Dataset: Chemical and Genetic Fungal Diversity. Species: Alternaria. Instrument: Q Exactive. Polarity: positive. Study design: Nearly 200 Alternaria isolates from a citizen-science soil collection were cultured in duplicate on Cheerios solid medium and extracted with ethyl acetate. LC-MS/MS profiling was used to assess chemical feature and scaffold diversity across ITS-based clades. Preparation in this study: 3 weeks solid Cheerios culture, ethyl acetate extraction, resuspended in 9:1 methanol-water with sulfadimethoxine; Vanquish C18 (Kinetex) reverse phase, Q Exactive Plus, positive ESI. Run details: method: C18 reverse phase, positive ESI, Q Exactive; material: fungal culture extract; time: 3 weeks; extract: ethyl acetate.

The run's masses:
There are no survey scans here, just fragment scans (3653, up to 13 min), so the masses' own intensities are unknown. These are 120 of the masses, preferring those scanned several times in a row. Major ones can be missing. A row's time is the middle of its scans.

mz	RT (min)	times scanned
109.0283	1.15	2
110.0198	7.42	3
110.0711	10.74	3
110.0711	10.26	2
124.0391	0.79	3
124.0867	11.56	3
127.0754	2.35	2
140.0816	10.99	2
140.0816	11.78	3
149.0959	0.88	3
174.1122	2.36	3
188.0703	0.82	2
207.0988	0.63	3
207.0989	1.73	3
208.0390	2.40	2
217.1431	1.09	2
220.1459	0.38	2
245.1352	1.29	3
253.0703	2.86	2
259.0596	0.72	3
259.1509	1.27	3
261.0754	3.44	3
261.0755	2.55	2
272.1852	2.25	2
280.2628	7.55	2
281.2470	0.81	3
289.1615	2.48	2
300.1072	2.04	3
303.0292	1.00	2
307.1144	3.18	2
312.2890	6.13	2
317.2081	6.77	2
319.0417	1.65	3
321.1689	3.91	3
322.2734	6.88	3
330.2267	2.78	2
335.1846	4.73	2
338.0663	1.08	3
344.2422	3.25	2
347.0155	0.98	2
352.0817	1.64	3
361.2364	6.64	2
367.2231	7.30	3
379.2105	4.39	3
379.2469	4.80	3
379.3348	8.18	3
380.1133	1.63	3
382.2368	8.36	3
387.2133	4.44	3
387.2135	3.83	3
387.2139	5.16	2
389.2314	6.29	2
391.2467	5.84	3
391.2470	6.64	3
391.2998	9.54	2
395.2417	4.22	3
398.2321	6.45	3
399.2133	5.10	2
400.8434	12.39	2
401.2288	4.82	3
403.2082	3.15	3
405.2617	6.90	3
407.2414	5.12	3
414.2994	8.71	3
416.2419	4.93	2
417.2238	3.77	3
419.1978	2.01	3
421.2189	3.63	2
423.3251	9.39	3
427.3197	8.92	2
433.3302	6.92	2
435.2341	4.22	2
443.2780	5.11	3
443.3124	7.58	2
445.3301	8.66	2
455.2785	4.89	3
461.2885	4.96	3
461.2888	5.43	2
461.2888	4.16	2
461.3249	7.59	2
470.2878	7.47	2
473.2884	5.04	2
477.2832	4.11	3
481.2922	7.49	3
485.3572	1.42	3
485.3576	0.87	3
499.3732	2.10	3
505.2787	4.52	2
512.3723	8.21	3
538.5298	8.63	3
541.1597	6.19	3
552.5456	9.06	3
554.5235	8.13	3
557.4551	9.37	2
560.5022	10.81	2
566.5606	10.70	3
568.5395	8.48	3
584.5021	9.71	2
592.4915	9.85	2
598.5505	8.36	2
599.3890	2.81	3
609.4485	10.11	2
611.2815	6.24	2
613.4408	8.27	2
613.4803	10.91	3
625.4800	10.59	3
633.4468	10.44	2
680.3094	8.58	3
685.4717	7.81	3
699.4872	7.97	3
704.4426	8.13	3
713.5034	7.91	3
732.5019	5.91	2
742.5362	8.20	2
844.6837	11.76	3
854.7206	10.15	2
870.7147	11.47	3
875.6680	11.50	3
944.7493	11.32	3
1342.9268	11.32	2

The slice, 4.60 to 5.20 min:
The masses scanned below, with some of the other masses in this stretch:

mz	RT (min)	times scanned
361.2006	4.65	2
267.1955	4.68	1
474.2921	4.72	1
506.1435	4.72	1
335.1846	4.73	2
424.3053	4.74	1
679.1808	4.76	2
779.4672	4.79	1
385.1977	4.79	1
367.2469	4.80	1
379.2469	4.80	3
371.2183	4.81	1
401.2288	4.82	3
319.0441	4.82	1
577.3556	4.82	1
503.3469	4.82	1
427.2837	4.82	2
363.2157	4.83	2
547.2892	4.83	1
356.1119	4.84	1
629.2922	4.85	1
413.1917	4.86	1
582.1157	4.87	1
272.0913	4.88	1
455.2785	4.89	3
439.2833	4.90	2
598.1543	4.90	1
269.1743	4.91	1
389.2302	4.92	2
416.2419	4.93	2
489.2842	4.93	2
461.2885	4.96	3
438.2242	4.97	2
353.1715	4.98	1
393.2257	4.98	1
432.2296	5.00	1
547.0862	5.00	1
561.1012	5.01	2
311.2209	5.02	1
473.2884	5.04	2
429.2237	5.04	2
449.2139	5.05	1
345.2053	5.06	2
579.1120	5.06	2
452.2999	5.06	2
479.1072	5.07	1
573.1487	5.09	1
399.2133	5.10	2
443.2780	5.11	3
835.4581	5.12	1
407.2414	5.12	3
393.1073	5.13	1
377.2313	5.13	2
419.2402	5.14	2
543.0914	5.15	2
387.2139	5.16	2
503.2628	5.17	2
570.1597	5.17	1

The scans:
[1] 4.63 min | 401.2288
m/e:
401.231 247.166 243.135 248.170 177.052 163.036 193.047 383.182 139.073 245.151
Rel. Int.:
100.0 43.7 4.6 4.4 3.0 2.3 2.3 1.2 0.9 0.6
Likely formula C22H34O5 ([M+Na]+, ion C22H34NaO5+). Likely class: Prenol lipids.
Assigned peaks:
- 163.036 C7H8NaO3+
- 177.052 C8H10NaO3+
- 193.047 C8H10NaO4+
- 243.135 C14H20NaO2+
- 247.166 C14H24NaO2+
- 401.231 C22H34NaO5+ precursor
Chance of each structure for C22H34O5 [M+Na]+:
- 0.09 Tricycloalternarene 7b, COC1CCC2=C(CC3C(C(C)CCC(O)C(C)(C)O)=CCC3(C)O2)C1=O
- 0.07 Tricycloalternarene 7a, COC1CCC(=O)C2=C1OC1(C)CC=C(C(C)CCC(O)C(C)(C)O)C1C2
- 0.84 other

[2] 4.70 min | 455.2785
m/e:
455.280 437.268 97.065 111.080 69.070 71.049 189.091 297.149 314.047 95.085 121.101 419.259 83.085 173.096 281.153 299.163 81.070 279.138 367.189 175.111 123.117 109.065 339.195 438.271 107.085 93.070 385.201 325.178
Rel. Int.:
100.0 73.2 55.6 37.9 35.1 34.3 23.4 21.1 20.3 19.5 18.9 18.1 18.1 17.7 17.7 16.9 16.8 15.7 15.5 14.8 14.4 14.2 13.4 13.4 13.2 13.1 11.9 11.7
Ion formula C28H39O5+; adduct and structure open.
Assigned peaks:
- 69.070 C5H9+
- 71.049 C4H7O+
- 81.070 C6H9+
- 83.085 C6H11+
- 93.070 C7H9+
- 95.085 C7H11+
- 97.065 C6H9O+
- 107.085 C8H11+
- 109.065 C7H9O+
- 111.080 C7H11O+
- 123.117 C9H15+
- 173.096 C12H13O+
- 175.111 C12H15O+
- 189.091 C12H13O2+
- 279.138 C19H19O2+
- 281.153 C19H21O2+
- 297.149 C19H21O3+
- 299.163 C19H23O3+
- 325.178 C21H25O3+
- 339.195 C22H27O3+
- 367.189 C23H27O4+ (C5H12O lost)
- 385.201 C23H29O5+ (C5H10 lost)
- 437.268 C28H37O4+ (H2O lost)
- 455.280 C28H39O5+ precursor

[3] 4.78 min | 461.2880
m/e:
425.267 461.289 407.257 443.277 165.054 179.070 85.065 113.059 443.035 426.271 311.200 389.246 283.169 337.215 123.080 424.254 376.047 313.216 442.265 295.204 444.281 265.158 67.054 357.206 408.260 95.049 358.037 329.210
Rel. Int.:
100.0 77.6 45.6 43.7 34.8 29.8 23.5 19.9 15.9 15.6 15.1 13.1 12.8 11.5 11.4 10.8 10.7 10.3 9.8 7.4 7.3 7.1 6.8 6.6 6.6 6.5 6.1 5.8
Ion formula C27H41O6+; adduct and structure open.
Assigned peaks:
- 67.054 C5H7+
- 85.065 C5H9O+
- 95.049 C6H7O+
- 113.059 C6H9O2+
- 123.080 C8H11O+
- 165.054 C9H9O3+
- 179.070 C10H11O3+
- 283.169 C19H23O2+
- 295.204 C21H27O+
- 311.200 C21H27O2+
- 313.216 C21H29O2+
- 329.210 C21H29O3+
- 357.206 C22H29O4+
- 389.246 C27H33O2+
- 407.257 C27H35O3+ (3 H2O lost)
- 425.267 C27H37O4+ (2 H2O lost)
- 443.277 C27H39O5+ (H2O lost)
- 461.289 C27H41O6+ precursor

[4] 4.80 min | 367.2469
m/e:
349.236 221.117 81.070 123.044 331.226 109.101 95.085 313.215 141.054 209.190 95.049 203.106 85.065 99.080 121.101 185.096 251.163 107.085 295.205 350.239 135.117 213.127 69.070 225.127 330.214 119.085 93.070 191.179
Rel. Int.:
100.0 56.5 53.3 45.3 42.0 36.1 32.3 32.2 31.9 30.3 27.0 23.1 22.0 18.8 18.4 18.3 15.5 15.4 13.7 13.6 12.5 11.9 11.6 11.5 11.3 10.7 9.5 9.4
Ion formula C21H35O5+; adduct and structure open. Likely class: Prenol lipids.
Assigned peaks:
- 69.070 C5H9+
- 81.070 C6H9+
- 85.065 C5H9O+
- 93.070 C7H9+
- 95.049 C6H7O+
- 95.085 C7H11+
- 99.080 C6H11O+
- 107.085 C8H11+
- 109.101 C8H13+
- 119.085 C9H11+
- 123.044 C7H7O2+
- 135.117 C10H15+
- 141.054 C7H9O3+
- 185.096 C13H13O+
- 191.179 C14H23+
- 209.190 C14H25O+
- 221.117 C13H17O3+
- 251.163 C15H23O3+
- 295.205 C21H27O+
- 313.215 C21H29O2+ (3 H2O lost)
- 331.226 C21H31O3+ (2 H2O lost)
- 349.236 C21H33O4+ (H2O lost)

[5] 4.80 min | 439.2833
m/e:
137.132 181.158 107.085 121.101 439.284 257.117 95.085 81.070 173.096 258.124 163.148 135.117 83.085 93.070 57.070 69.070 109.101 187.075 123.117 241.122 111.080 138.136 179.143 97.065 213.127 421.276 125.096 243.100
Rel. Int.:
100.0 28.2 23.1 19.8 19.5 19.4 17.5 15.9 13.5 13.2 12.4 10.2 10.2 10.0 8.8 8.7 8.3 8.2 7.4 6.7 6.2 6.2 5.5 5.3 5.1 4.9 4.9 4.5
Ion formula C28H39O4+; adduct and structure open.
Assigned peaks:
- 57.070 C4H9+
- 69.070 C5H9+
- 81.070 C6H9+
- 83.085 C6H11+
- 93.070 C7H9+
- 95.085 C7H11+
- 97.065 C6H9O+
- 107.085 C8H11+
- 109.101 C8H13+
- 111.080 C7H11O+
- 123.117 C9H15+
- 125.096 C8H13O+
- 135.117 C10H15+
- 137.132 C10H17+
- 163.148 C12H19+
- 173.096 C12H13O+
- 179.143 C12H19O+
- 181.158 C12H21O+
- 187.075 C12H11O2+
- 213.127 C15H17O+
- 241.122 C16H17O2+
- 243.100 C15H15O3+
- 257.117 C16H17O3+
- 258.124 C16H18O3+•
- 439.284 C28H39O4+ precursor

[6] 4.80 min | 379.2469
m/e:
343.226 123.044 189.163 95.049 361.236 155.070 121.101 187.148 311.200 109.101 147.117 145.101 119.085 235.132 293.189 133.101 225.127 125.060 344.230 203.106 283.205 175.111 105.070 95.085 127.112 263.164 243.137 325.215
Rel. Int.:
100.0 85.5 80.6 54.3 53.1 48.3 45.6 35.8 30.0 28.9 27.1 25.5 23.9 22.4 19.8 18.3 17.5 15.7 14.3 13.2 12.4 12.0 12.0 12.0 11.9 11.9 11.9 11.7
Elutes with scan 1, and the two masses fit one molecule, C22H34O5, as [M+Na]+ there and [M+H]+ here. So this ion is probably C22H35O5+.
Assigned peaks:
- 95.049 C6H7O+
- 95.085 C7H11+
- 105.070 C8H9+
- 109.101 C8H13+
- 119.085 C9H11+
- 123.044 C7H7O2+
- 125.060 C7H9O2+
- 127.112 C8H15O+
- 133.101 C10H13+
- 145.101 C11H13+
- 147.117 C11H15+
- 155.070 C8H11O3+
- 175.111 C12H15O+
- 187.148 C14H19+
- 189.163 C14H21+
- 203.106 C13H15O2+
- 235.132 C14H19O3+
- 263.164 C16H23O3+
- 283.205 C20H27O+
- 293.189 C21H25O+
- 311.200 C21H27O2+
- 325.215 C22H29O2+ (3 H2O lost)
- 343.226 C22H31O3+ (2 H2O lost)
- 361.236 C22H33O4+ (H2O lost)

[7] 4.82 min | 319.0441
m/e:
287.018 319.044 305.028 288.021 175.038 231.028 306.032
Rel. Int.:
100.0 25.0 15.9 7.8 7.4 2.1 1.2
Ion formula C15H11O8+; adduct and structure open.
Assigned peaks:
- 175.038 C10H7O3+
- 305.028 C14H9O8+ (CH2 lost)
- 319.044 C15H11O8+ precursor

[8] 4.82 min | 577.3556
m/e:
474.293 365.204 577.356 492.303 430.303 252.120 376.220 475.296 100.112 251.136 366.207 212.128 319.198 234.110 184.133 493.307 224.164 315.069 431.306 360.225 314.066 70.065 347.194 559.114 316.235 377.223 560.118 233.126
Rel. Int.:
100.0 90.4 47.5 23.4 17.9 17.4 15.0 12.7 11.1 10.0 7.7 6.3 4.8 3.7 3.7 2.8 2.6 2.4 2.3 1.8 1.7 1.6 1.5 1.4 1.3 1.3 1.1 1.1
Likely formula C28H50N4O7 ([M+Na]+, ion C28H50N4NaO7+).
Assigned peaks:
- 100.112 C6H14N+
- 212.128 C11H18NO3+
- 251.136 C11H20N2NaO3+
- 252.120 C11H19NNaO4+
- 319.198 C16H28N2NaO3+
- 376.220 C18H31N3NaO4+
- 430.303 C23H41N3NaO3+
- 474.293 C24H41N3NaO5+
- 492.303 C24H43N3NaO6+ (C4H7NO lost)
- 577.356 C28H50N4NaO7+ precursor

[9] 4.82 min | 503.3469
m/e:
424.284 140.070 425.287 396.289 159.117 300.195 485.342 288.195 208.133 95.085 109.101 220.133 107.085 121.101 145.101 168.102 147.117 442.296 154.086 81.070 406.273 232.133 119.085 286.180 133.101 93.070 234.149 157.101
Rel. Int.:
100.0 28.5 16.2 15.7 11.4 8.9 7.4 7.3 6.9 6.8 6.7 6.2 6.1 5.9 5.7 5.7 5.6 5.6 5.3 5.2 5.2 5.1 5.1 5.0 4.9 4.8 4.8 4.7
Ion formula C29H47N2O5+; adduct and structure open.
Assigned peaks:
- 81.070 C6H9+
- 93.070 C7H9+
- 95.085 C7H11+
- 107.085 C8H11+
- 109.101 C8H13+
- 119.085 C9H11+
- 133.101 C10H13+
- 140.070 C7H10NO2+
- 145.101 C11H13+
- 147.117 C11H15+
- 154.086 C8H12NO2+
- 157.101 C12H13+
- 159.117 C12H15+
- 168.102 C9H14NO2+
- 208.133 C12H18NO2+
- 220.133 C13H18NO2+
- 232.133 C14H18NO2+
- 234.149 C14H20NO2+
- 286.180 C18H24NO2+
- 288.195 C18H26NO2+
- 300.195 C19H26NO2+
- 396.289 C26H38NO2+
- 406.273 C27H36NO2+
- 424.284 C27H38NO3+

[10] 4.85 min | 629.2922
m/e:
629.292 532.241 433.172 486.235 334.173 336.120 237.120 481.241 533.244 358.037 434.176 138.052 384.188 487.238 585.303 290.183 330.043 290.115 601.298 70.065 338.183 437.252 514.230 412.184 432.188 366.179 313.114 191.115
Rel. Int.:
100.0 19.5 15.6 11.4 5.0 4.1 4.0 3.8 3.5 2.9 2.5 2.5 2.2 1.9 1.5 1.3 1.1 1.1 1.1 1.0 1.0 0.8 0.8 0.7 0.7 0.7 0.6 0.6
Likely formula C33H42N4O7 ([M+Na]+, ion C33H42N4NaO7+). Likely class: Carboxylic acids and derivatives.
Assigned peaks:
- 70.065 C4H8N+
- 138.052 C5H9NNaO2+
- 237.120 C10H18N2NaO3+
- 290.115 C17H17NNaO2+
- 290.183 C14H25N3NaO2+
- 334.173 C15H25N3NaO4+
- 336.120 C18H19NNaO4+
- 338.183 C18H25N3NaO2+
- 384.188 C19H27N3NaO4+
- 481.241 C24H34N4NaO5+
- 486.235 C27H33N3NaO4+
- 532.241 C28H35N3NaO6+ (C5H7NO lost)
- 585.303 C32H42N4NaO5+ (CO2 lost)
- 601.298 C32H42N4NaO6+ (CO lost)
- 629.292 C33H42N4NaO7+ precursor

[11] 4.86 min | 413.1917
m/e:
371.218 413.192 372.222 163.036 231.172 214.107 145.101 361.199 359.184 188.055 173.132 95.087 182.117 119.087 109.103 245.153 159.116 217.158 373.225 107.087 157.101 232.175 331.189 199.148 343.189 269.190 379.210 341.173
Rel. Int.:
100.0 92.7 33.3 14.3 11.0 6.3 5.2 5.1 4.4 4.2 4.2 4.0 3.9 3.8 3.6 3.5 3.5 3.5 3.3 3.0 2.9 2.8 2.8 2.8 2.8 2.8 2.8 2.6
Best ion formula, uncertain: C22H30NaO6+. This scan alone may not settle the call. Much of the strong signal is not assigned to this ion.

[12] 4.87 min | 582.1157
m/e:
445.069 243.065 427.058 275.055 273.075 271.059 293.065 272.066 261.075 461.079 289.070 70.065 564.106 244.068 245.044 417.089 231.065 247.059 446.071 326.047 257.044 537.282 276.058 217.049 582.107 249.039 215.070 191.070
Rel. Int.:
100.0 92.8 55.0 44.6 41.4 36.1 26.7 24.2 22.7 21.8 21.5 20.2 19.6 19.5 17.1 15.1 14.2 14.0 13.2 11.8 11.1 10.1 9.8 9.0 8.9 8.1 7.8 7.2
Best ion formula, uncertain: C27H24N3O10S+. This scan alone may not settle the call.
Assigned peaks:
- 70.065 C4H8N+
- 191.070 C11H11O3+
- 231.065 C13H11O4+
- 272.066 C13H10N3O4+
- 275.055 C14H11O6+
- 326.047 C17H12NO4S+
- 417.089 C23H17N2O4S+
- 427.058 C20H15N2O7S+
- 445.069 C20H17N2O8S+
- 461.079 C24H17N2O6S+
- 564.106 C27H22N3O9S+ (H2O lost)

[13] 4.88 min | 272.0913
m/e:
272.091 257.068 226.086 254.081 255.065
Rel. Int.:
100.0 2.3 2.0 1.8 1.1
Likely formula C15H13NO4 ([M+H]+, ion C15H14NO4+).
Assigned peaks:
- 226.086 C14H12NO2+ (CH2O2 lost)
- 254.081 C15H12NO3+ (H2O lost)
- 255.065 C15H11O4+ (NH3 lost)
- 257.068 C14H11NO4+•
- 272.091 C15H14NO4+ precursor
Chance of each structure for C15H13NO4 [M+H]+:
- 0.14 Clausine K, COc1ccc2c(c1)[nH]c1cc(OC)c(C(=O)O)cc12
- 0.86 other

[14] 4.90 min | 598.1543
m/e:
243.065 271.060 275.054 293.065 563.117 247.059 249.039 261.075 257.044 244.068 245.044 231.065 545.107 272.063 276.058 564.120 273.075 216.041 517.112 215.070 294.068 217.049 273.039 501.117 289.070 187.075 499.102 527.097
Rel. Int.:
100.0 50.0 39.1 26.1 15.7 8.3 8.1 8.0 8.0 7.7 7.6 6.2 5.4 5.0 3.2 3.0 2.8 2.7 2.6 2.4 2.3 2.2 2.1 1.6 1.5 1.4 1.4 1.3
Likely formula C29H24O13 ([M+NH4]+, ion C29H28NO13+).
Assigned peaks:
- 231.065 C13H11O4+
- 243.065 C14H11O4+
- 245.044 C13H9O5+
- 247.059 C13H11O5+
- 249.039 C12H9O6+
- 257.044 C14H9O5+
- 261.075 C14H13O5+
- 271.060 C15H11O5+
- 275.054 C14H11O6+
- 293.065 C14H13O7+
- 545.107 C29H21O11+ (2 H2O + NH3 lost)
- 563.117 C29H23O12+ (H2O + NH3 lost)

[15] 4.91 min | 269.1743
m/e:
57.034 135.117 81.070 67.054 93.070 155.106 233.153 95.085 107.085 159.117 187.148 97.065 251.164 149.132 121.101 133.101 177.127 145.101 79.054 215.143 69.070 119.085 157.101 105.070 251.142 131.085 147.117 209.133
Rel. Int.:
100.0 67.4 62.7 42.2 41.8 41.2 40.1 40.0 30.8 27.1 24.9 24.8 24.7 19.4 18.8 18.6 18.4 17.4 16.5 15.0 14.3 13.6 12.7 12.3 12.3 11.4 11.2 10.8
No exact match. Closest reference: FA 18:2;O3 ([M+H-H2O]+ 311.2217), shifted by -42.0470 (-C3H6). (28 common, 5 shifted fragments) That gives C15H25O4+. The scaffold is a hypothesis.
Assigned peaks:
- 67.054 C5H7+
- 69.070 C5H9+
- 79.054 C6H7+
- 81.070 C6H9+
- 93.070 C7H9+
- 95.085 C7H11+
- 97.065 C6H9O+
- 105.070 C8H9+
- 107.085 C8H11+
- 119.085 C9H11+
- 131.085 C10H11+
- 133.101 C10H13+
- 135.117 C10H15+
- 145.101 C11H13+
- 147.117 C11H15+
- 149.132 C11H17+
- 159.117 C12H15+
- 177.127 C12H17O+ (C3H8O3 lost)
- 187.148 C14H19+
- 215.143 C15H19O+ (3 H2O lost)
- 233.153 C15H21O2+ (2 H2O lost)
- 251.164 C15H23O3+ (H2O lost)

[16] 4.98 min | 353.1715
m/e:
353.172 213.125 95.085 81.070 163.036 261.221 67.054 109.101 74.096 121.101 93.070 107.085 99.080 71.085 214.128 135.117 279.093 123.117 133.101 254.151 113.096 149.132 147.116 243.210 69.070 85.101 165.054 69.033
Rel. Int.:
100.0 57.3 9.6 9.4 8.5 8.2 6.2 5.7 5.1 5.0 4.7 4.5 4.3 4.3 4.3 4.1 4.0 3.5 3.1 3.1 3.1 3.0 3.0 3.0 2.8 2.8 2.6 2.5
Likely formula C20H26O4 ([M+Na]+, ion C20H26NaO4+).
Assigned peaks:
- 67.054 C5H7+
- 69.033 C4H5O+
- 69.070 C5H9+
- 71.085 C5H11+
- 81.070 C6H9+
- 85.101 C6H13+
- 93.070 C7H9+
- 95.085 C7H11+
- 99.080 C6H11O+
- 107.085 C8H11+
- 109.101 C8H13+
- 113.096 C7H13O+
- 123.117 C9H15+
- 133.101 C10H13+
- 135.117 C10H15+
- 147.116 C11H15+
- 149.132 C11H17+
- 163.036 C7H8NaO3+
- 165.054 C9H9O3+
- 213.125 C13H18NaO+
- 353.172 C20H26NaO4+ precursor

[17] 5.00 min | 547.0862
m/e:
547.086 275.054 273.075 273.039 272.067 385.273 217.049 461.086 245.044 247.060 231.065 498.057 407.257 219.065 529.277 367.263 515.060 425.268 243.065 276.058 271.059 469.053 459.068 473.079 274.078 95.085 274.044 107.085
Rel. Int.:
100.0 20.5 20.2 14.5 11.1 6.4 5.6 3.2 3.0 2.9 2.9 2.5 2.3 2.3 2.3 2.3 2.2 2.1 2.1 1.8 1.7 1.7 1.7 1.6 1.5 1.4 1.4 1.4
Ion formula C28H19O12+; adduct and structure open.
Assigned peaks:
- 217.049 C12H9O4+
- 219.065 C12H11O4+
- 231.065 C13H11O4+
- 243.065 C14H11O4+
- 245.044 C13H9O5+
- 247.060 C13H11O5+
- 271.059 C15H11O5+
- 272.067 C15H12O5+•
- 273.039 C14H9O6+
- 275.054 C14H11O6+
- 461.086 C25H17O9+ (C3H2O3 lost)
- 498.057 C27H14O10+•
- 515.060 C27H15O11+ (CH4O lost)
- 547.086 C28H19O12+ precursor

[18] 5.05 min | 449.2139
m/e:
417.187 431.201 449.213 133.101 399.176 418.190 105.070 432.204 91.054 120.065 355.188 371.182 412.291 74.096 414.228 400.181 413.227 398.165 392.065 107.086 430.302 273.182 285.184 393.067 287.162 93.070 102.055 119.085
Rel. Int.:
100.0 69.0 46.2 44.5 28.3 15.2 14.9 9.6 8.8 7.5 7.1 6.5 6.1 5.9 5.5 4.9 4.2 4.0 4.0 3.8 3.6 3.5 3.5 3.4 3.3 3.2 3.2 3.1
Likely formula C22H34O8 ([M+Na]+, ion C22H34NaO8+).
Assigned peaks:
- 91.054 C7H7+
- 105.070 C8H9+
- 133.101 C10H13+
- 355.188 C20H28NaO4+ (C2H6O4 lost)
- 371.182 C20H28NaO5+ (C2H6O3 lost)
- 417.187 C21H30NaO7+ (CH4O lost)
- 449.213 C22H34NaO8+ precursor

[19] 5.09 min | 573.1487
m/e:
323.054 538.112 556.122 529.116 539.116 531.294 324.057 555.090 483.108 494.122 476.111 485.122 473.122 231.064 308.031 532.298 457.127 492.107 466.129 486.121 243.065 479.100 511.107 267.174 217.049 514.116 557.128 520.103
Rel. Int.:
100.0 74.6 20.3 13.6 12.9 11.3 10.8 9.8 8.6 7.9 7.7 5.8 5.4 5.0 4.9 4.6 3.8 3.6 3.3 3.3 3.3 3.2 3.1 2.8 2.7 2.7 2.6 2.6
Likely formula C30H21NO10 ([M+NH4]+, ion C30H25N2O10+).
Assigned peaks:
- 231.064 C13H11O4+
- 323.054 C18H11O6+
- 473.122 C27H21O8+
- 476.111 C29H18NO6+
- 485.122 C28H21O8+ (C2H4N2O2 lost)
- 494.122 C29H20NO7+ (CH5NO3 lost)
- 538.112 C30H20NO9+ (H2O + NH3 lost)
- 556.122 C30H22NO10+ (NH3 lost)

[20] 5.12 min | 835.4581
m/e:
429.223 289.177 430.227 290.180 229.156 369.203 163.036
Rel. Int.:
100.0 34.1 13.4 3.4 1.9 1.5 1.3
Best ion formula, uncertain: C46H68NaO12+.
Assigned peaks:
- 289.177 C16H26NaO3+
- 429.223 C23H34NaO6+

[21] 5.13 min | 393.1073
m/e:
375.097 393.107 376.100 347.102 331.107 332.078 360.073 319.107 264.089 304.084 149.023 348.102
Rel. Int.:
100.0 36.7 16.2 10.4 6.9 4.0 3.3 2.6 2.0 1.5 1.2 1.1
Ion formula C21H17N2O6+; adduct and structure open.
Assigned peaks:
- 331.107 C20H15N2O3+ (CH2O3 lost)
- 347.102 C20H15N2O4+ (CH2O2 lost)
- 375.097 C21H15N2O5+ (H2O lost)
- 393.107 C21H17N2O6+ precursor

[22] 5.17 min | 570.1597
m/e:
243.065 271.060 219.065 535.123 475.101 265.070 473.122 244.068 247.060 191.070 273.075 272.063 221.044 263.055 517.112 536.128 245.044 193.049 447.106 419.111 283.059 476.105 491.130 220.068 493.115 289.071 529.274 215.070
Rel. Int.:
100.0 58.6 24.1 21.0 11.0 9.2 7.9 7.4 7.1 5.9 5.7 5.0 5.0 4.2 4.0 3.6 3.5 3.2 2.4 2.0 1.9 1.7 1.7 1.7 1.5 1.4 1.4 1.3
Likely formula C28H24O12 ([M+NH4]+, ion C28H28NO12+).
Assigned peaks:
- 191.070 C11H11O3+
- 219.065 C12H11O4+
- 221.044 C11H9O5+
- 243.065 C14H11O4+
- 247.060 C13H11O5+
- 263.055 C13H11O6+
- 265.070 C13H13O6+
- 271.060 C15H11O5+
- 273.075 C15H13O5+
- 473.122 C27H21O8+
- 475.101 C26H19O9+
- 517.112 C28H21O10+ (2 H2O + NH3 lost)
- 535.123 C28H23O11+ (H2O + NH3 lost)

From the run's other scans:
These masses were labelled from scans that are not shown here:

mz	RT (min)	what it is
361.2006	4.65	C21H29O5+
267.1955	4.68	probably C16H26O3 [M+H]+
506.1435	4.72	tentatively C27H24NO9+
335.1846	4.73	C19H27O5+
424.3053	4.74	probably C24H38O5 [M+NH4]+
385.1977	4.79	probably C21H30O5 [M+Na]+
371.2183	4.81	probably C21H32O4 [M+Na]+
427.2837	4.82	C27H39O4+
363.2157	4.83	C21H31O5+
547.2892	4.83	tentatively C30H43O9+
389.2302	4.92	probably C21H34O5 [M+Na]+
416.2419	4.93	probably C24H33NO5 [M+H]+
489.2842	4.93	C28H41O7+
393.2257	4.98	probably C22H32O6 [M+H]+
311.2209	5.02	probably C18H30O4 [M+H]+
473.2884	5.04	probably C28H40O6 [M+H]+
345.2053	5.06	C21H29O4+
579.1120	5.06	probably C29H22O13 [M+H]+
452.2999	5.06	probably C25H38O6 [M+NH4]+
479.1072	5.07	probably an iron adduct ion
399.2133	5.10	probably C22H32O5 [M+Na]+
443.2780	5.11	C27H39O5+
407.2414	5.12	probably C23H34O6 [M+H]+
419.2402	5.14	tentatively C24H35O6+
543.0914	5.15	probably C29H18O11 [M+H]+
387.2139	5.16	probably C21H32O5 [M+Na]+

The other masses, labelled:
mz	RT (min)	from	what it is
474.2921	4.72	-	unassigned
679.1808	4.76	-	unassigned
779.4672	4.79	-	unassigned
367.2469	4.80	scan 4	C21H35O5+
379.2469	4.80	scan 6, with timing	probably [M+H]+ of the molecule that gives 401.2288 (C22H34O5)
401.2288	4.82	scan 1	probably C22H34O5 [M+Na]+
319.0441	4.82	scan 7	C15H11O8+
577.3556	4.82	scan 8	probably C28H50N4O7 [M+Na]+
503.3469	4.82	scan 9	C29H47N2O5+
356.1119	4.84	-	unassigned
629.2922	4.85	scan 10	probably C33H42N4O7 [M+Na]+
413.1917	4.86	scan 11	tentatively C22H30NaO6+ (the spectrum may be mixed)
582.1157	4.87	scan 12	tentatively C27H24N3O10S+
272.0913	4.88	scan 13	probably C15H13NO4 [M+H]+
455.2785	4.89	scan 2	C28H39O5+
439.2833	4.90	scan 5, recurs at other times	C28H39O4+ (perhaps background, or a peak's tail)
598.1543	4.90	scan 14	probably C29H24O13 [M+NH4]+
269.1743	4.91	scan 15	C15H25O4+
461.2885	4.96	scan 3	C27H41O6+
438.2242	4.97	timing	probably [M+Na]+ of the molecule that gives 416.2419 (C24H33NO5)
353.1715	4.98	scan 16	probably C20H26O4 [M+Na]+
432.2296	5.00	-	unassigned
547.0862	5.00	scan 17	C28H19O12+
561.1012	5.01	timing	probably [M+H-H2O]+ of the molecule that gives 579.1120 (C29H22O13)
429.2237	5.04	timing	probably [M+Na]+ of the molecule that gives 407.2414 (C23H34O6)
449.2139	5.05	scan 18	probably C22H34O8 [M+Na]+
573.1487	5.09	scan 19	probably C30H21NO10 [M+NH4]+
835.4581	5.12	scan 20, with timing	probably [2M+Na]+ of the molecule that gives 407.2414 (C23H34O6)
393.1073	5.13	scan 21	C21H17N2O6+
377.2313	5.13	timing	probably [M+H]+ of the molecule that gives 399.2133 (C22H32O5)
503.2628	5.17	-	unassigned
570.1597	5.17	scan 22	probably C28H24O12 [M+NH4]+

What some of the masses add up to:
- At 4.82 min, 2 masses probably come from one molecule, C22H34O5: 401.2288 [M+Na]+ and 379.2469 [M+H]+.
- At 4.93 min, 2 masses probably come from one molecule, C24H33NO5: 416.2419 [M+H]+ and 438.2242 [M+Na]+.
- At 5.06 min, 2 masses probably come from one molecule, C29H22O13: 579.1120 [M+H]+ and 561.1012 [M+H-H2O]+.
- At 5.10 min, 2 masses probably come from one molecule, C22H32O5: 399.2133 [M+Na]+ and 377.2313 [M+H]+.
- At 5.12 min, 3 masses probably come from one molecule, C23H34O6: 407.2414 [M+H]+, 429.2237 [M+Na]+ and 835.4581 [2M+Na]+.